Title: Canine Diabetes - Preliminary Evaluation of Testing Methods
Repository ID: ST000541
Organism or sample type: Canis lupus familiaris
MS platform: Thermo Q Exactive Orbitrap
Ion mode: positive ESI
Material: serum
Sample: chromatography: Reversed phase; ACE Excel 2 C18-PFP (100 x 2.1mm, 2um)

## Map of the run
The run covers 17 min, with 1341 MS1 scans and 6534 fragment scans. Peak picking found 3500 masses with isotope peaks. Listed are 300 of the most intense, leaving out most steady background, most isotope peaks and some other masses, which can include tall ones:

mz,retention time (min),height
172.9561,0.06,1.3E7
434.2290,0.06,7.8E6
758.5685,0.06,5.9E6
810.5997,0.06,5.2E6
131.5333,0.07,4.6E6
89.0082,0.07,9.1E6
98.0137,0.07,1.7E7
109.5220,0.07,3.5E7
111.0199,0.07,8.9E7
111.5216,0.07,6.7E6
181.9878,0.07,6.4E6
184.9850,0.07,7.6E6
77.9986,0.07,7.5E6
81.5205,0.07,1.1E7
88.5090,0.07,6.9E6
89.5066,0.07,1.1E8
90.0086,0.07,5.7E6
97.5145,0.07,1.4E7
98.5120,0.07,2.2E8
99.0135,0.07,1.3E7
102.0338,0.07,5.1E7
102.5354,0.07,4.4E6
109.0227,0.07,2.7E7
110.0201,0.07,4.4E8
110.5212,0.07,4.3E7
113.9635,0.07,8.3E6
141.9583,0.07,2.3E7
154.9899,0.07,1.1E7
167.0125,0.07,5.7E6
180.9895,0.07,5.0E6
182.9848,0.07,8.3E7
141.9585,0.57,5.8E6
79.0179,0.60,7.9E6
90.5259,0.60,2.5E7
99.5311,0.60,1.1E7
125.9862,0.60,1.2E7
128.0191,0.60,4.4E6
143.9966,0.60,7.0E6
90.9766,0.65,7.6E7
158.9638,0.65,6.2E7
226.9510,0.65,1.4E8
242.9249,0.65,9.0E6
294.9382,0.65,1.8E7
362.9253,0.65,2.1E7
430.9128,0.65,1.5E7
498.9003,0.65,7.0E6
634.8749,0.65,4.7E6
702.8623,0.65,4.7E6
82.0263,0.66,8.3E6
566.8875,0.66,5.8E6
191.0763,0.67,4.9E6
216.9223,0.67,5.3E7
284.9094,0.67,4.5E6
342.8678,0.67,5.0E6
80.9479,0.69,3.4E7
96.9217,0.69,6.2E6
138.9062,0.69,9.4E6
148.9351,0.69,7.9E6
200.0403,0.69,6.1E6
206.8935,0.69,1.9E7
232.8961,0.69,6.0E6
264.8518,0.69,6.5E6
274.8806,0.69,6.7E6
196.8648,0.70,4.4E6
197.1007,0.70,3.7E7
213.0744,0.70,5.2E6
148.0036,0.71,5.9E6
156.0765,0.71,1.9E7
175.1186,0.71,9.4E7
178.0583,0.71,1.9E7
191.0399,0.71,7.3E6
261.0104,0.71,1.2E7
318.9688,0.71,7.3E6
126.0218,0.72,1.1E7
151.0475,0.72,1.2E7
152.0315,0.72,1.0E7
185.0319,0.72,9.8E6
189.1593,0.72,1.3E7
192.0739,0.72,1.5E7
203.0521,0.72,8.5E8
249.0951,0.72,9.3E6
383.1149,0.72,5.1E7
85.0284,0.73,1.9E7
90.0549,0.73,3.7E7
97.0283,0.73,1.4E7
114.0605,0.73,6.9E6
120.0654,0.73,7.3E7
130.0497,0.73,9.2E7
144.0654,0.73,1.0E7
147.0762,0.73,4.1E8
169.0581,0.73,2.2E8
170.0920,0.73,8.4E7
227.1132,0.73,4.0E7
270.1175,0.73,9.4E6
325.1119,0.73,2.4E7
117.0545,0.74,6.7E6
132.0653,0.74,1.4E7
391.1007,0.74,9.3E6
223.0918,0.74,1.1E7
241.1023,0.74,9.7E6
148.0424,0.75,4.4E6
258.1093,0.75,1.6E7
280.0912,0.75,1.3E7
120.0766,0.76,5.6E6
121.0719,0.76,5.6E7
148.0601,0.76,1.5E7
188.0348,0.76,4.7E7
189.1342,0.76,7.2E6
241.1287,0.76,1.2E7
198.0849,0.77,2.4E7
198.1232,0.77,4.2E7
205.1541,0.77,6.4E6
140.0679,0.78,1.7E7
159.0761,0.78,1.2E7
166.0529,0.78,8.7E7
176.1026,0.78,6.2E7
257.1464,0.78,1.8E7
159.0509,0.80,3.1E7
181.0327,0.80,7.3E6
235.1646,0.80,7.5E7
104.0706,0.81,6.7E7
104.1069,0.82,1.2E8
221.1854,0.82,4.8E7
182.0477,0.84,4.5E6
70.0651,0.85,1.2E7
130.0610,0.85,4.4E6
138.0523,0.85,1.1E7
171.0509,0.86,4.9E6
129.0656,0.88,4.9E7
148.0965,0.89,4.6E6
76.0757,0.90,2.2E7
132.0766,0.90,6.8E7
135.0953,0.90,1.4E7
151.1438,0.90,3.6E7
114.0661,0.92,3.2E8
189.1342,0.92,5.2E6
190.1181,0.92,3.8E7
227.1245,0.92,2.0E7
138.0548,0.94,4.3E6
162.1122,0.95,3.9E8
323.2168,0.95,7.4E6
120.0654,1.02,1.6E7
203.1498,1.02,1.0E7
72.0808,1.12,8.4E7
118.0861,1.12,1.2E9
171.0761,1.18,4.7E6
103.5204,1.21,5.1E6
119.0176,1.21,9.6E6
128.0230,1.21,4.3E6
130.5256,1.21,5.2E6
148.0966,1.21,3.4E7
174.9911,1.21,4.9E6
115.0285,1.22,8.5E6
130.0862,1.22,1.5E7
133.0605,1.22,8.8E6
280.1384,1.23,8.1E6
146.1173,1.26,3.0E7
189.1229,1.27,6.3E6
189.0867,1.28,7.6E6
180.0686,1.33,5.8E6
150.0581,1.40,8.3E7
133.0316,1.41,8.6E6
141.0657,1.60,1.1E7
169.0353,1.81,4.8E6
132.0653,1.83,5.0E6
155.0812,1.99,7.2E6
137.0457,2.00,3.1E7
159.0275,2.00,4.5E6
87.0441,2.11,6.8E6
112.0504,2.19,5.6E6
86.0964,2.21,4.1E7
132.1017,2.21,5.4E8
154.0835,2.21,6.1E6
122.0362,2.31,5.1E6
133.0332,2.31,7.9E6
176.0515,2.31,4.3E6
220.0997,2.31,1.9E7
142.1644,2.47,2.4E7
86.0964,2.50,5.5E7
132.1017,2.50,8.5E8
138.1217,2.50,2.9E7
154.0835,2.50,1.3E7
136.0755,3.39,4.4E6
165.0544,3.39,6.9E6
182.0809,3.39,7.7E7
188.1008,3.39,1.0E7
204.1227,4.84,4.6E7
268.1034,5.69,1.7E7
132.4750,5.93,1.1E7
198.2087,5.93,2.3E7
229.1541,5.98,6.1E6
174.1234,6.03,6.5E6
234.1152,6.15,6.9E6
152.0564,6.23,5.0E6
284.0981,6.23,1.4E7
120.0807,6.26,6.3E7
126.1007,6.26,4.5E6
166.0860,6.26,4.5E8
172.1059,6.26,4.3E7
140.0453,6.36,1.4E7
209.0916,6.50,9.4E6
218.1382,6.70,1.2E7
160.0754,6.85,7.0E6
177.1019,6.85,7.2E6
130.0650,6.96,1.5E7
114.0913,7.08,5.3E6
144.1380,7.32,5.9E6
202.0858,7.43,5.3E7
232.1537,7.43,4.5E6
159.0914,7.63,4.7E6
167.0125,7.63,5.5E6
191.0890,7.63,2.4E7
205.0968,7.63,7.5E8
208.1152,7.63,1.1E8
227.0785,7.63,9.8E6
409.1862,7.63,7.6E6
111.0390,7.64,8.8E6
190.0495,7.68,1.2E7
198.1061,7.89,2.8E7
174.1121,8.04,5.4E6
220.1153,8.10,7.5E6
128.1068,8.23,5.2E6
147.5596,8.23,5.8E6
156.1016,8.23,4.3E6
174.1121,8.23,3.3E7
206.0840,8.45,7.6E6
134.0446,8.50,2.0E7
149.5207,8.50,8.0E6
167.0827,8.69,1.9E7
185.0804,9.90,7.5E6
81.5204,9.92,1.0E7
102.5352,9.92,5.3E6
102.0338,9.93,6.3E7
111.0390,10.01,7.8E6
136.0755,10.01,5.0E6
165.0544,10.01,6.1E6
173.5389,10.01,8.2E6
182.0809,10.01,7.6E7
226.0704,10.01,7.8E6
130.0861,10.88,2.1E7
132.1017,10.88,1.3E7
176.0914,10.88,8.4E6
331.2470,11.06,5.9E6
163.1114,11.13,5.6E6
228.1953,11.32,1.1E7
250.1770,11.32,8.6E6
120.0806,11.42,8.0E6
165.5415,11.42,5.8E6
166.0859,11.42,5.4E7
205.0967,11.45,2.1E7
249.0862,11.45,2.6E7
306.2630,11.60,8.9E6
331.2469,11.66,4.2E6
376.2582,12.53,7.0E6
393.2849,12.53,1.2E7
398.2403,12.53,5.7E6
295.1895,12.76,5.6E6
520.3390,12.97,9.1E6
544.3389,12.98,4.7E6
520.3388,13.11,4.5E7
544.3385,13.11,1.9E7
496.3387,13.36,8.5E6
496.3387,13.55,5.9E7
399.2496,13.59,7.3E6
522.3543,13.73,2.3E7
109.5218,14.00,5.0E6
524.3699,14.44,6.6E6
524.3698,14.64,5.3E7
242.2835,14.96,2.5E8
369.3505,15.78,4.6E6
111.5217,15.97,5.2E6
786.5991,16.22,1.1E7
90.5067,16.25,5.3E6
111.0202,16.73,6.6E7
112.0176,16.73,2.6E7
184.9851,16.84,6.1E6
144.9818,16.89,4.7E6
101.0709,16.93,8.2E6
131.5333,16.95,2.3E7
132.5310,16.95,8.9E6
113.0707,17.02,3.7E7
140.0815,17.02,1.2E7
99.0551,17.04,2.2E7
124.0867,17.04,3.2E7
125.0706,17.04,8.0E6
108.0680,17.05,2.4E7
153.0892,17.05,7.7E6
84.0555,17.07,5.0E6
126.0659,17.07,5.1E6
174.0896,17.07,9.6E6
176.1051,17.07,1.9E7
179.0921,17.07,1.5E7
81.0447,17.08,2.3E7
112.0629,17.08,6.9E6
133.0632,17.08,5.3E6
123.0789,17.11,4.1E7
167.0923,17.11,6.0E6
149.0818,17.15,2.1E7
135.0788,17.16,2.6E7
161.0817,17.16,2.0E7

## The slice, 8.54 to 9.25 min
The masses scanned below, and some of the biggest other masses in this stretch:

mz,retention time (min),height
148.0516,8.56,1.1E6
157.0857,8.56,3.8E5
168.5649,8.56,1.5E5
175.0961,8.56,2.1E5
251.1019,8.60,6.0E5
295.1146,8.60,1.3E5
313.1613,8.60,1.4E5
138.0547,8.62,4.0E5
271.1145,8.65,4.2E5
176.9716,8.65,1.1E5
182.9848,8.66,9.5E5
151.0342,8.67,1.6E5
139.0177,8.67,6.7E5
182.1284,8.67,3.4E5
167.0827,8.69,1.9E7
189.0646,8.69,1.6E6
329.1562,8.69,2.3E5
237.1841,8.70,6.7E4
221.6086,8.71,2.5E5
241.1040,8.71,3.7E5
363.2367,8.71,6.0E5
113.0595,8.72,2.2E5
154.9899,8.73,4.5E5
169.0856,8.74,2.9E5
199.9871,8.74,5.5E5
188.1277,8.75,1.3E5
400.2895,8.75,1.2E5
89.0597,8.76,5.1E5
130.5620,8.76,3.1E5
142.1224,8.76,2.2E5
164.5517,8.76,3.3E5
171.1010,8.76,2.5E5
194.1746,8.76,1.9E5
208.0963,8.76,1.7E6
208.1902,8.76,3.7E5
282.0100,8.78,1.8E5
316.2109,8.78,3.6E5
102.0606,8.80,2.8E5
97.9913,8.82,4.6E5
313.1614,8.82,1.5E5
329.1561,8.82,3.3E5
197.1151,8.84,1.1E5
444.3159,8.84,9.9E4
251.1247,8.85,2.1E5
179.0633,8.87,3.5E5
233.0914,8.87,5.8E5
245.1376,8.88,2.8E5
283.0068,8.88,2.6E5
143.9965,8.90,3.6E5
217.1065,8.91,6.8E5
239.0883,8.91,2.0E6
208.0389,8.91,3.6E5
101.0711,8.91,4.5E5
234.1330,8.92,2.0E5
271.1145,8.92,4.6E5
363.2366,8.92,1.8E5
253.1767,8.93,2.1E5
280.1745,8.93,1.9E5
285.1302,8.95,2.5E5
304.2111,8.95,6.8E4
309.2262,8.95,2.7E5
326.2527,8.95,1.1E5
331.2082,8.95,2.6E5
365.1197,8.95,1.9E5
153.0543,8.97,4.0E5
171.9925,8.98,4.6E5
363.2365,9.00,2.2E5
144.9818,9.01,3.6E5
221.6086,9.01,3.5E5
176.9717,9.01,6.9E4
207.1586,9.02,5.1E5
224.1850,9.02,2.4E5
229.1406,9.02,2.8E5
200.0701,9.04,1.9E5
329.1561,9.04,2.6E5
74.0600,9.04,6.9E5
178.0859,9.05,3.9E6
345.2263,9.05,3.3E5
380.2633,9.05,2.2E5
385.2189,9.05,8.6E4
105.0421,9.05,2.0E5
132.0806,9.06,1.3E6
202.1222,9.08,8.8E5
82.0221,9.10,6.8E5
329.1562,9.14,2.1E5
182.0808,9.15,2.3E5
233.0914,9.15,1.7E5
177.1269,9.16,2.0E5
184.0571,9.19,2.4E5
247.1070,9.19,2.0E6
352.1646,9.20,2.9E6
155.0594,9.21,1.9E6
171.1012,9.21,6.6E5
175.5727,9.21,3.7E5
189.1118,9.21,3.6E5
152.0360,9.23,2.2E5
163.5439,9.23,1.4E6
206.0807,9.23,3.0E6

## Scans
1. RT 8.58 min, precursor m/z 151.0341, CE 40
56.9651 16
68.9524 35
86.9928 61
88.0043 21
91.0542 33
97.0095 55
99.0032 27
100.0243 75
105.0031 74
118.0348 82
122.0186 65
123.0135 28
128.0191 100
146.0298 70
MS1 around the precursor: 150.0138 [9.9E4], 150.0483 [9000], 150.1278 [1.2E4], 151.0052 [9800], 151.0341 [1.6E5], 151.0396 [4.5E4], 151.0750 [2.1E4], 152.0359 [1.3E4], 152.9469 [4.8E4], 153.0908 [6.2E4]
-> Reads as magnesium adduct ion (MgC5H7N2O2+). Confidence 0.72.

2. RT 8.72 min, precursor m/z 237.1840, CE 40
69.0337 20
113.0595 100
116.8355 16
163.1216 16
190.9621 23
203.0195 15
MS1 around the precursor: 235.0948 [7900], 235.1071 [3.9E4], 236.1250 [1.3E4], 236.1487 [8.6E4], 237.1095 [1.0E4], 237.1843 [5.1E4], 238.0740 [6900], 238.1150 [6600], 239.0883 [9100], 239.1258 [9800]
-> Tentative composition C15H25O2+. Confidence 0.67.
Assigned peaks:
- 69.0337 C4H5O+
- 113.0595 C6H9O2+

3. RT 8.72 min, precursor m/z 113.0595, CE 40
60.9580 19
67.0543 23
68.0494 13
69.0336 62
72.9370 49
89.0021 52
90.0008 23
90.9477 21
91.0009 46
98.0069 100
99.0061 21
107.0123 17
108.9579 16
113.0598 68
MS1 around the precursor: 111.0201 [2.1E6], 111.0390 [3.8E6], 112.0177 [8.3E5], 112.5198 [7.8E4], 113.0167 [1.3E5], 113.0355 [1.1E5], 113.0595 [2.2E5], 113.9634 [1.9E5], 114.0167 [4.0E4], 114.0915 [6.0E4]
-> Tentative composition C6H9O2+. The call may need more than this one scan. Some main peaks are unassigned, so the spectrum may be mixed. The spectrum may be mixed.

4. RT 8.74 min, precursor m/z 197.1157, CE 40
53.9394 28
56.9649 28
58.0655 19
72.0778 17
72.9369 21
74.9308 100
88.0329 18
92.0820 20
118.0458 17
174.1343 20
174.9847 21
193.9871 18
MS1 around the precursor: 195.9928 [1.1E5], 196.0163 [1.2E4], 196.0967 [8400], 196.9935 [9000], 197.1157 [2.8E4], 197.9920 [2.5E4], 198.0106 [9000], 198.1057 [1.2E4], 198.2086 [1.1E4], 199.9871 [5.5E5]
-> No formula scored well. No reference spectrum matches.

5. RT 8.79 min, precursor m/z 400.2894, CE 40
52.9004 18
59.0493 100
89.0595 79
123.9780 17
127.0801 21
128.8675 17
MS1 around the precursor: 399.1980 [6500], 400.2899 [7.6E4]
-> Tentative composition C18H42NO8+. This scan alone may not settle the call. Confidence 0.73.
Possible structures for C18H38O8 [M+NH4]+ (probability):
- 1,4-bis[2-[2-(2-methoxyethoxy)ethoxy]ethoxy]butane, COCCOCCOCCOCCCCOCCOCCOCCOC, p=0.15
- COCCOCCOCCOCCOCCOCCOCCOC(C)C, p=0.04
- something else, p=0.81
Assigned peaks:
- 59.0493 C3H7O+
- 89.0595 C4H9O2+

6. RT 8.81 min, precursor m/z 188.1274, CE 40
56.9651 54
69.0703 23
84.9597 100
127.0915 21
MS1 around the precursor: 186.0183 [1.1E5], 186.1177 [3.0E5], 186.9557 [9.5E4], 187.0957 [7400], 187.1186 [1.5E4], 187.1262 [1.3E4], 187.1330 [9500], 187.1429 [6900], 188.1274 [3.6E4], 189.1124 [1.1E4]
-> The ion is C9H18NO3+. This scan alone may not settle the call. Some main peaks are unassigned, so the spectrum may be mixed.

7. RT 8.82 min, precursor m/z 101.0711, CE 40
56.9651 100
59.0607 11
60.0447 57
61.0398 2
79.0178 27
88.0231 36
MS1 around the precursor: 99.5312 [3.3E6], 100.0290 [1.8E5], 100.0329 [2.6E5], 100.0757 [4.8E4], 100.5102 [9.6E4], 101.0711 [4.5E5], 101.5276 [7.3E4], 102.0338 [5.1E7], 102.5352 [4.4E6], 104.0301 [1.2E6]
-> Tentative composition C4H9N2O+. This ion alone may not settle the call. Some main peaks are unassigned, so the spectrum may be mixed.

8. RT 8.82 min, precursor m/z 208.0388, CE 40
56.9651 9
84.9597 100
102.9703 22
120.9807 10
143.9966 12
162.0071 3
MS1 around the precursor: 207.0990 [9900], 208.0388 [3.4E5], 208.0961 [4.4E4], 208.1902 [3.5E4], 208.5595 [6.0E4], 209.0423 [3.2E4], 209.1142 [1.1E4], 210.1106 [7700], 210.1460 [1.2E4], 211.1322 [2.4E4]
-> Reads as inorganic or metal-containing ion. Confidence 0.80.

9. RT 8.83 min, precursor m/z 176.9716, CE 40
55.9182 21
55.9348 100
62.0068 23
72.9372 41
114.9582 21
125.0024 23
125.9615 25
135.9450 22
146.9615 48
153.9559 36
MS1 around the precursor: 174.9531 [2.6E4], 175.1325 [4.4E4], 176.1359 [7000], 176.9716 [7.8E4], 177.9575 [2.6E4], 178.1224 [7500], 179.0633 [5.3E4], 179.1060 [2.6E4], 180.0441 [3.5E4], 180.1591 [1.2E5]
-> Reads as inorganic or metal-containing ion. Confidence 0.80.

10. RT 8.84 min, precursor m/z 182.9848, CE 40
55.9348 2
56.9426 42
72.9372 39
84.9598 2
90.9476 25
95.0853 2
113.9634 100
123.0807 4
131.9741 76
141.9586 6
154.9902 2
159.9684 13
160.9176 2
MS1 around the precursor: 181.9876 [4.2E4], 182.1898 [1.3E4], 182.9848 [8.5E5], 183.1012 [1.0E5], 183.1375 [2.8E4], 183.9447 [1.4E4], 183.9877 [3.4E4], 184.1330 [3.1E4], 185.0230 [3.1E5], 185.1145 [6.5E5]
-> Reads as inorganic or metal-containing ion. Confidence 0.80.

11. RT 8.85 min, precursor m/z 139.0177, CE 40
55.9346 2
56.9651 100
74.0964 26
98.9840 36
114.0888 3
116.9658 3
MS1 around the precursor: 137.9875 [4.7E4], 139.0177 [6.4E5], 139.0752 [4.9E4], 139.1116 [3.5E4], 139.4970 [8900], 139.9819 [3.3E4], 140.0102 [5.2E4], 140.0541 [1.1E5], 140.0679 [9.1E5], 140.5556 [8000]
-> Reads as inorganic or metal-containing ion. Confidence 0.80.

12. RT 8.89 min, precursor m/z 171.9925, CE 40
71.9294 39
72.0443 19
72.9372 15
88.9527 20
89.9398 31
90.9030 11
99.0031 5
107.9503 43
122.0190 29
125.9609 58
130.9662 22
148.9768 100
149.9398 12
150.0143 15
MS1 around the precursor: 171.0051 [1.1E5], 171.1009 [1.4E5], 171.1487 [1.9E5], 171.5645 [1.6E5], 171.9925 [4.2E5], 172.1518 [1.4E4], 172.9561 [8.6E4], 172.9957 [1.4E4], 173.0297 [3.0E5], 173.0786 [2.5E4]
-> Reads as inorganic or metal-containing ion. Confidence 0.80.

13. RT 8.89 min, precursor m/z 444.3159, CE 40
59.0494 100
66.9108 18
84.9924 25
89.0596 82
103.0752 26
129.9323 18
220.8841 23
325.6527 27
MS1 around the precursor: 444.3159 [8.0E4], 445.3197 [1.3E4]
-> No formula scored well. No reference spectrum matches.

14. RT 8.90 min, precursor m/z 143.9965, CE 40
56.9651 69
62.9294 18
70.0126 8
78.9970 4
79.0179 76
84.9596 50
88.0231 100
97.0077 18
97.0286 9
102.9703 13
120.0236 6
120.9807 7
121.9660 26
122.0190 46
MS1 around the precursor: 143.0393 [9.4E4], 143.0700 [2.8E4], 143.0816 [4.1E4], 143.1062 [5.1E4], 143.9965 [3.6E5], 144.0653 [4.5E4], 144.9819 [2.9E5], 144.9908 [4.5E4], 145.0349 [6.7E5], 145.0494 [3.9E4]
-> No formula scored well. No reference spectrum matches.

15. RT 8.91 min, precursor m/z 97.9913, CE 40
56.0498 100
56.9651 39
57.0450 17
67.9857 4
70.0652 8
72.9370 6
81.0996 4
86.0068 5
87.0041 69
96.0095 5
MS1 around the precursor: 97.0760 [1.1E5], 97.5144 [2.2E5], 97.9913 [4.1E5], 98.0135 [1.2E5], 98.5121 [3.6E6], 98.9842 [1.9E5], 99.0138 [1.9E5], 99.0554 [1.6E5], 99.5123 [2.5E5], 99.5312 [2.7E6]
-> No formula scored well. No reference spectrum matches. The spectrum may be mixed.

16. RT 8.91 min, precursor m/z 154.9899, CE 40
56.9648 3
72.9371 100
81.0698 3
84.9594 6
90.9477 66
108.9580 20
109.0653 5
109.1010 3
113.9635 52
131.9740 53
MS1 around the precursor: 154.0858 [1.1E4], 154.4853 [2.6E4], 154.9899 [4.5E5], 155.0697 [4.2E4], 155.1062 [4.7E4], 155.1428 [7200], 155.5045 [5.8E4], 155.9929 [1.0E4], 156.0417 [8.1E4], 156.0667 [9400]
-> Reads as inorganic or metal-containing ion. Confidence 0.80.

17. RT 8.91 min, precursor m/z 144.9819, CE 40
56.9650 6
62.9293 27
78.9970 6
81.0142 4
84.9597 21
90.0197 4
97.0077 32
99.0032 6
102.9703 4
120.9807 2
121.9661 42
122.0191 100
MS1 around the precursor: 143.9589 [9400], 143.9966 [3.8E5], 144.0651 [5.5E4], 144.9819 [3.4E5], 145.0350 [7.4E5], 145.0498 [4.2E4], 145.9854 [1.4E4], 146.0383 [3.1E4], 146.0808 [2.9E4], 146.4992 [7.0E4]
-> Reads as inorganic or metal-containing ion. Confidence 0.80. The spectrum may be mixed.

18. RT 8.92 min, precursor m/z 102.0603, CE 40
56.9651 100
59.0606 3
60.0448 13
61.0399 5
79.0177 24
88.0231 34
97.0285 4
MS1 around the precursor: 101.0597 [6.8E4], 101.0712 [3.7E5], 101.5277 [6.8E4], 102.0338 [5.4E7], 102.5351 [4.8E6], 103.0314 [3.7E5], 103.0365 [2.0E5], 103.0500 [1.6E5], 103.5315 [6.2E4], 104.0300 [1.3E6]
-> No formula scored well. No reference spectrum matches. The spectrum may be mixed.

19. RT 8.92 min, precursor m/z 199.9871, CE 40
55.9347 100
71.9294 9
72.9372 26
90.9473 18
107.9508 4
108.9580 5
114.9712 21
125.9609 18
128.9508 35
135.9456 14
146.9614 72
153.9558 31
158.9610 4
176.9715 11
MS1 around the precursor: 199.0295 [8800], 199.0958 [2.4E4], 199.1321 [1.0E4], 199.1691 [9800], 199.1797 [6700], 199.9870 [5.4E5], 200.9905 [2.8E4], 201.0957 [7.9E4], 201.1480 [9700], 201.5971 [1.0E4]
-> Reads as inorganic or metal-containing ion. Confidence 0.80.

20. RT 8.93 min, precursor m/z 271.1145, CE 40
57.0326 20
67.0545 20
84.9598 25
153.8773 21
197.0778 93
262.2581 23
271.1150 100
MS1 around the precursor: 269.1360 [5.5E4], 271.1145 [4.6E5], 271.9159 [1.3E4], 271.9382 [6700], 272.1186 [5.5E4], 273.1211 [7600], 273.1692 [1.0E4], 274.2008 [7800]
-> Tentative composition C11H20NaO6+. Confidence 0.56.
Assigned peaks:
- 57.0326 C3H5O+
- 67.0545 C5H7+
- 197.0778 C8H14NaO4+ loss of C3H6O2
- 271.1150 C11H20NaO6+ (precursor)

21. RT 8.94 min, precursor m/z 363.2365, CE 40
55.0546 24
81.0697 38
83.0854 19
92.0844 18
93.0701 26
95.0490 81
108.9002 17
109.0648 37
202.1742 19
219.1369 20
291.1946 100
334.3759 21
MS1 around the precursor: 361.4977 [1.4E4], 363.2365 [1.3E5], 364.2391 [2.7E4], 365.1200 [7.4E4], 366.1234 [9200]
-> Tentative composition C18H35O7+. This ion alone may not settle the call. Confidence 0.58.
Assigned peaks:
- 55.0546 C4H7+
- 81.0697 C6H9+
- 83.0854 C6H11+
- 93.0701 C7H9+
- 95.0490 C6H7O+
- 109.0648 C7H9O+
- 291.1946 C18H27O3+

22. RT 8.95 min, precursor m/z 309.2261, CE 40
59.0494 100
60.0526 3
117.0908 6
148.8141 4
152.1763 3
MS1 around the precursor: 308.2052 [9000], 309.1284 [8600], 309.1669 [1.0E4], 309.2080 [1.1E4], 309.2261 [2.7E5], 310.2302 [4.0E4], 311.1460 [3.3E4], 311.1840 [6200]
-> Ion C15H33O6+, likely [M+H]+ of C15H32O6; structure open. Confidence 0.94. Class: Organooxygen compounds.
Possible structures for C15H32O6 [M+H]+ (probability):
- PPG (5), CC(O)COC(C)COC(C)COC(C)COC(C)CO, p=0.20
- something else, p=0.80
Assigned peaks:
- 59.0494 C3H7O+
- 117.0908 C6H13O2+

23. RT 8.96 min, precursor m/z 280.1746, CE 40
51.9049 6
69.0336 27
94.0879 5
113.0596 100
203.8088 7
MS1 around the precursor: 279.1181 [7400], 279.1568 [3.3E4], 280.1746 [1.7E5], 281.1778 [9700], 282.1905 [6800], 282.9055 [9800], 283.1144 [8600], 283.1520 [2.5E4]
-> Tentative composition C12H26NO6+. Confidence 0.88.
Possible structures for C12H22O6 [M+NH4]+ (probability):
- C=C(C)C(=O)OCCOCCOCCOCCO, p=0.13
- C=C(C)C(=O)OCCOCCOCCOCOC, p=0.03
- something else, p=0.84
Assigned peaks:
- 69.0336 C4H5O+
- 113.0596 C6H9O2+

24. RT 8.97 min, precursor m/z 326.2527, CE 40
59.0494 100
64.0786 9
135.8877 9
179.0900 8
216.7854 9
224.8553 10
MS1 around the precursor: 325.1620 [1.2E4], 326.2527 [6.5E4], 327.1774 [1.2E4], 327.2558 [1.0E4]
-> Appears at about the same time as scan 22, and the two masses fit one molecule, C15H32O6, as [M+H]+ there and [M+NH4]+ here. That would make the ion C15H36NO6+.
Assigned peaks:
- 59.0494 C3H7O+

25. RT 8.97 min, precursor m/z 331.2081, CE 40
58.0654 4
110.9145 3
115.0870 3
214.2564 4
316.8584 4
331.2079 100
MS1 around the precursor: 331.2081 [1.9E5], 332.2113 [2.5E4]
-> Appears at about the same time as scan 22, and the two masses fit one molecule, C15H32O6, as [M+H]+ there and [M+Na]+ here. So this ion is probably C15H32NaO6+.

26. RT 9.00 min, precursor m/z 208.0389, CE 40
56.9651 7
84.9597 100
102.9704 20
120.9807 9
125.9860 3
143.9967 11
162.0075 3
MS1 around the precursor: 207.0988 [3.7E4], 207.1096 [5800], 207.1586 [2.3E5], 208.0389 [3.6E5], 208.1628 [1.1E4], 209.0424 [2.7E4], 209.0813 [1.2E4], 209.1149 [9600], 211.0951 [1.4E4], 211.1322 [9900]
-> Reads as inorganic or metal-containing ion. Confidence 0.80.

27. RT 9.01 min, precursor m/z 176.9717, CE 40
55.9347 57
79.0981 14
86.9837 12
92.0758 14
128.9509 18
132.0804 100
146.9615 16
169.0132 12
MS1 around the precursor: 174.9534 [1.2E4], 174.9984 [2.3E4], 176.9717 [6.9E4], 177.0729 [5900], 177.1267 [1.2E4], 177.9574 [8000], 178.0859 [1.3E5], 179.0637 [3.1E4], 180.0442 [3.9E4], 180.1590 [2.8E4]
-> Reads as inorganic or metal-containing ion. Confidence 0.80.

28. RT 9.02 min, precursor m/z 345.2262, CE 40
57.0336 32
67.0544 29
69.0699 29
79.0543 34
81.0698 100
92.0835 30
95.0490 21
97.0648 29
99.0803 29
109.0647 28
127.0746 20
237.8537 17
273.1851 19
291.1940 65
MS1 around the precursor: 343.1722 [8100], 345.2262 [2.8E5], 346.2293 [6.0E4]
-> Ion C18H33O6+, likely [M+H]+ of C18H32O6; structure open. Confidence 0.82.
Possible structures for C18H32O6 [M+H]+ (probability):
- delta14-9-PhytoF, CCC(O)C=CC(O)C1CC(O)C(CCCCCCCC(=O)O)O1, p=0.06
- delta14-10-PhytoF, CCC(O)C=CC1OC(C(O)CCCCCCCC(=O)O)CC1O, p=0.06
- delta10-13-PhytoF, CCC1OC(C(O)C=CC(O)CCCCCCCC(=O)O)CC1O, p=0.04
- something else, p=0.84
Assigned peaks:
- 57.0336 C3H5O+
- 67.0544 C5H7+
- 69.0699 C5H9+
- 79.0543 C6H7+
- 81.0698 C6H9+
- 95.0490 C6H7O+
- 97.0648 C6H9O+
- 99.0803 C6H11O+
- 109.0647 C7H9O+
- 127.0746 C7H11O2+
- 273.1851 C18H25O2+

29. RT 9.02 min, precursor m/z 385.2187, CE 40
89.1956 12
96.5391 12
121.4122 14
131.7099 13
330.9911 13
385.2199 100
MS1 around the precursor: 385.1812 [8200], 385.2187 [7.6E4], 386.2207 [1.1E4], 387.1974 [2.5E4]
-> The ion is C18H34NaO7+. This ion alone may not settle the call.

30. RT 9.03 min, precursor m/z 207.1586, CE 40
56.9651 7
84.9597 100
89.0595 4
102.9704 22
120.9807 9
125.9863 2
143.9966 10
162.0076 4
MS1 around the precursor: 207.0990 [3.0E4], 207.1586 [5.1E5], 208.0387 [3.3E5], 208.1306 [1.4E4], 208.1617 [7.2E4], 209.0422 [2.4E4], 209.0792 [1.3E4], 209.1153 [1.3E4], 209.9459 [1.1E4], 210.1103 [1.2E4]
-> Tentative composition C10H23O4+. The call may need more than this one scan. Some main peaks are unassigned, so the spectrum may be mixed.

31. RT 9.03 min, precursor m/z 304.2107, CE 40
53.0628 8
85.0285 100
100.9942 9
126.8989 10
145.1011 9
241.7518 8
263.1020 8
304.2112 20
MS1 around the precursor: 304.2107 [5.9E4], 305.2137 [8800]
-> Ranked ion formulas (unconfirmed): C15H30NO5+ 0.31. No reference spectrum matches.

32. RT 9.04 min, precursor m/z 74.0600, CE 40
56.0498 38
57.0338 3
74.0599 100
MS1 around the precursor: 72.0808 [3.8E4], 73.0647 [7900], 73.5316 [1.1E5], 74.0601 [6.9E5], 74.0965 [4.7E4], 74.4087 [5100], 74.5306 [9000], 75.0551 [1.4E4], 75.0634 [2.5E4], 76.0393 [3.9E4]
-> Ion C3H8NO+, likely [M+H]+ of C3H7NO; structure open. Confidence 0.95.
Possible structures for C3H7NO [M+H]+ (probability):
- Aminoacetone, CC(=O)CN, p=0.24
- Acetone oxime, CC(C)=NO, p=0.06
- N-Methylacetamide, CNC(C)=O, p=0.03
- 3-Aminopropanal, NCCC=O, p=0.03
- something else, p=0.64
Assigned peaks:
- 56.0498 C3H6N+ loss of H2O
- 57.0338 C3H5O+ loss of NH3
- 74.0599 C3H8NO+ (precursor)

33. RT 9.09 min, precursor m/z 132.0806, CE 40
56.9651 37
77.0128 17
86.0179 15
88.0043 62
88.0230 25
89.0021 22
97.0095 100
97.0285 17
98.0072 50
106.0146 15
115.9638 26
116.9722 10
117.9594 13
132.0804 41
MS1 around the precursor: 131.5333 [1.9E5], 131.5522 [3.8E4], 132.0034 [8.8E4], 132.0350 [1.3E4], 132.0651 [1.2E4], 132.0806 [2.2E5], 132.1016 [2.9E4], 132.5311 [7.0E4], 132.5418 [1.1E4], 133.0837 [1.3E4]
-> The ion is C9H10N+. This scan alone may not settle the call. Some main peaks are unassigned, so the spectrum may be mixed. The spectrum may be mixed.

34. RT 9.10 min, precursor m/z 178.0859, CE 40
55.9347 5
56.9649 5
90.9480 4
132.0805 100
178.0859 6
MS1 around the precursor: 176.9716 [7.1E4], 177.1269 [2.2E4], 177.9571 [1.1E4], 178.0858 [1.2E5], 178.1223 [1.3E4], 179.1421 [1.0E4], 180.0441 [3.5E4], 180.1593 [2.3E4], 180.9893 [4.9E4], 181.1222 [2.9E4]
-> Ion C10H12NO2+, likely [M+H]+ of C10H11NO2; structure open. Confidence 0.75.
Possible structures for C10H11NO2 [M+H]+ (probability):
- NC1(C(=O)O)Cc2ccccc2C1, p=0.05
- Cc1cc2c(cn1)CC(C(=O)O)C2, p=0.04
- 1,2,3,4-Tetrahydroisoquinoline-3-carboxylic acid, O=C(O)C1Cc2ccccc2CN1, p=0.03
- something else, p=0.88
Assigned peaks:
- 132.0805 C9H10N+ loss of CH2O2
- 178.0859 C10H12NO2+ (precursor)

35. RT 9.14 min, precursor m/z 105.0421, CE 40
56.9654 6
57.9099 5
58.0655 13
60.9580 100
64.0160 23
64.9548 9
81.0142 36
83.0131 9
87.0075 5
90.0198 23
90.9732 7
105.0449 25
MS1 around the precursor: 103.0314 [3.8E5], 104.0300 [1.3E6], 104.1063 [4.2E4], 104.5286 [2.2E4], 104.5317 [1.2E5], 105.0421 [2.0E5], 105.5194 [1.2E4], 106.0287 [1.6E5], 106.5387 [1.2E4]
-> Tentative composition C4H6N2Na+. This ion alone may not settle the call. Some main peaks are unassigned, so the spectrum may be mixed.

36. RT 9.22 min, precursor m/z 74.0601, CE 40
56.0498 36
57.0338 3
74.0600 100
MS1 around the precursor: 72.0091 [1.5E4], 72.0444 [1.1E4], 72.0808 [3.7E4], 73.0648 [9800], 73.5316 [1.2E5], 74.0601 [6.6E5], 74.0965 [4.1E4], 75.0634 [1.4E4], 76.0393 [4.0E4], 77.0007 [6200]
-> Ion C3H8NO+, likely [M+H]+ of C3H7NO; structure open. Confidence 0.95.
Possible structures for C3H7NO [M+H]+ (probability):
- Aminoacetone, CC(=O)CN, p=0.24
- Acetone oxime, CC(C)=NO, p=0.06
- N-Methylacetamide, CNC(C)=O, p=0.03
- 3-Aminopropanal, NCCC=O, p=0.03
- something else, p=0.64
Assigned peaks:
- 56.0498 C3H6N+ loss of H2O
- 57.0338 C3H5O+ loss of NH3
- 74.0600 C3H8NO+ (precursor)

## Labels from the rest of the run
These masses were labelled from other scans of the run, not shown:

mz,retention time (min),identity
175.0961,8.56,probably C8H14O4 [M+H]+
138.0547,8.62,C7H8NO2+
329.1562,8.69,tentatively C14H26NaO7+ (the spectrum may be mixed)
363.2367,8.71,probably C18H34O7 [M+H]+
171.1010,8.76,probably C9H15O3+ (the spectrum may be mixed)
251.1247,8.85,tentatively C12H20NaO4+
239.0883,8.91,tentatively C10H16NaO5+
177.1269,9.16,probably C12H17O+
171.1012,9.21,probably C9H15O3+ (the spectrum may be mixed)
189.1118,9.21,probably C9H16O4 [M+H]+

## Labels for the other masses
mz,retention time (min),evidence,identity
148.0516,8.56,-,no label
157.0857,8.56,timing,probably [M+H-H2O]+ of the molecule that gives 175.0961 (C8H14O4)
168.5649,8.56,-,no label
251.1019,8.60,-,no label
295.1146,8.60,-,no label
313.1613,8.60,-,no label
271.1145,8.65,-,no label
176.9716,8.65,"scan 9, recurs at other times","probably an inorganic or metal-containing ion (perhaps background, or a peak's tail)"
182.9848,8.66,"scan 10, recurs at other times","probably an inorganic or metal-containing ion (perhaps background, or a peak's tail)"
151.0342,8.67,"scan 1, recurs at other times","probably a magnesium adduct ion (perhaps background, or a peak's tail)"
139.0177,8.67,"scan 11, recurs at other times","probably an inorganic or metal-containing ion (perhaps background, or a peak's tail)"
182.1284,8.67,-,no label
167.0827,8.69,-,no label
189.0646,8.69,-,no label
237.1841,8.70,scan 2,tentatively C15H25O2+
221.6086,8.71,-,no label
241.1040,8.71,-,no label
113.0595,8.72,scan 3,tentatively C6H9O2+ (the spectrum may be mixed)
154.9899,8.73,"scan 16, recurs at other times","probably an inorganic or metal-containing ion (perhaps background, or a peak's tail)"
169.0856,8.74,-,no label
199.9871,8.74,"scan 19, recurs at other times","probably an inorganic or metal-containing ion (perhaps background, or a peak's tail)"
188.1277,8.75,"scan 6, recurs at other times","probably C9H18NO3+ (the spectrum may be mixed) (perhaps background, or a peak's tail)"
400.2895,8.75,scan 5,tentatively C18H42NO8+
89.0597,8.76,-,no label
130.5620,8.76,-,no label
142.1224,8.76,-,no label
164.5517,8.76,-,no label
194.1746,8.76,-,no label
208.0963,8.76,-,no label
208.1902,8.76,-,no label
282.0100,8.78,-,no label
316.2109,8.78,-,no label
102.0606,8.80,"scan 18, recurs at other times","no label (perhaps background, or a peak's tail)"
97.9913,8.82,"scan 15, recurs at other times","no label (perhaps background, or a peak's tail)"
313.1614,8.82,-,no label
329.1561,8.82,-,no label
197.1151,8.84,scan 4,no label
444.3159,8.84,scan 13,no label
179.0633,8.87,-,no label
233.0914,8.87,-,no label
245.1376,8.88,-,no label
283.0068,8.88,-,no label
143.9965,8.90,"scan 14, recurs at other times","no label (perhaps background, or a peak's tail)"
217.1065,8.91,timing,probably [M+H]+ of the molecule that gives 239.0883 (tentatively C10H16O5)
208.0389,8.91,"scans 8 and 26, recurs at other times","probably an inorganic or metal-containing ion (perhaps background, or a peak's tail)"
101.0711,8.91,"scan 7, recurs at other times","tentatively C4H9N2O+ (the spectrum may be mixed) (perhaps background, or a peak's tail)"
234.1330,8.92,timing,probably [M+NH4]+ of the molecule that gives 239.0883 (tentatively C10H16O5)
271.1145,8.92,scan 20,tentatively C11H20NaO6+
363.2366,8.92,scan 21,tentatively C18H35O7+
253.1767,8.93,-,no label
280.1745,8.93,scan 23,tentatively C12H26NO6+
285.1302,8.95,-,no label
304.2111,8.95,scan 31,no label
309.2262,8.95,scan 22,probably C15H32O6 [M+H]+
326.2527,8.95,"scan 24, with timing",probably [M+NH4]+ of the molecule that gives 309.2262 (C15H32O6)
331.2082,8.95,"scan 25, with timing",probably [M+Na]+ of the molecule that gives 309.2262 (C15H32O6)
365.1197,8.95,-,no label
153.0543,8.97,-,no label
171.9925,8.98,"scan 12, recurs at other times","probably an inorganic or metal-containing ion (perhaps background, or a peak's tail)"
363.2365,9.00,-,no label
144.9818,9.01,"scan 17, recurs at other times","probably an inorganic or metal-containing ion (perhaps background, or a peak's tail)"
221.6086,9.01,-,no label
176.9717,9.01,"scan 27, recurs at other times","probably an inorganic or metal-containing ion (perhaps background, or a peak's tail)"
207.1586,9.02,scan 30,"tentatively C10H23O4+ (the spectrum may be mixed), which with 229.1406 and 224.1850 fits [M+H]+ of C10H22O4"
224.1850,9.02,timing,probably [M+NH4]+ of the molecule that gives 207.1586 (tentatively C10H22O4)
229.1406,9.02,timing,probably [M+Na]+ of the molecule that gives 207.1586 (tentatively C10H22O4)
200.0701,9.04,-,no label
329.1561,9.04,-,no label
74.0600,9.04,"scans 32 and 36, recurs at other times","probably C3H7NO [M+H]+ (perhaps background, or a peak's tail)"
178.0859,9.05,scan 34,probably C10H11NO2 [M+H]+
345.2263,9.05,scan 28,probably C18H32O6 [M+H]+
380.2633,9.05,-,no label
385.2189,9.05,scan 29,probably C18H34NaO7+
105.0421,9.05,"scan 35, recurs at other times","tentatively C4H6N2Na+ (the spectrum may be mixed) (perhaps background, or a peak's tail)"
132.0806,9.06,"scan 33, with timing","C9H10N+, probably an in-source fragment of the molecule that gives 178.0859 (C10H11NO2)"
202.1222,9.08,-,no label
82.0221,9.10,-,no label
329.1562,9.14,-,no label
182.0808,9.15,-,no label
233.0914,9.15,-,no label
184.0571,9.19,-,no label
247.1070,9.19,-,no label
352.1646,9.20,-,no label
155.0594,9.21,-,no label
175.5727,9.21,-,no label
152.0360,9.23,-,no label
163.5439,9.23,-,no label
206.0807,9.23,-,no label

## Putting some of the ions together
- At 8.56 min, 2 masses probably come from one molecule, C8H14O4: 175.0961 [M+H]+ and 157.0857 [M+H-H2O]+.
- At 8.91 min, 3 masses probably come from one molecule, C10H16O5: 239.0883 [M+Na]+, 217.1065 [M+H]+ and 234.1330 [M+NH4]+.
- At 8.95 min, 3 masses probably come from one molecule, C15H32O6: 309.2262 [M+H]+, 331.2082 [M+Na]+ and 326.2527 [M+NH4]+.
- At 9.02 min, 3 masses probably come from one molecule, C10H22O4: 207.1586 [M+H]+, 229.1406 [M+Na]+ and 224.1850 [M+NH4]+.
- At 9.05 min, 2 masses probably come from one molecule, C10H11NO2: 178.0859 [M+H]+ and 132.0806 fragment.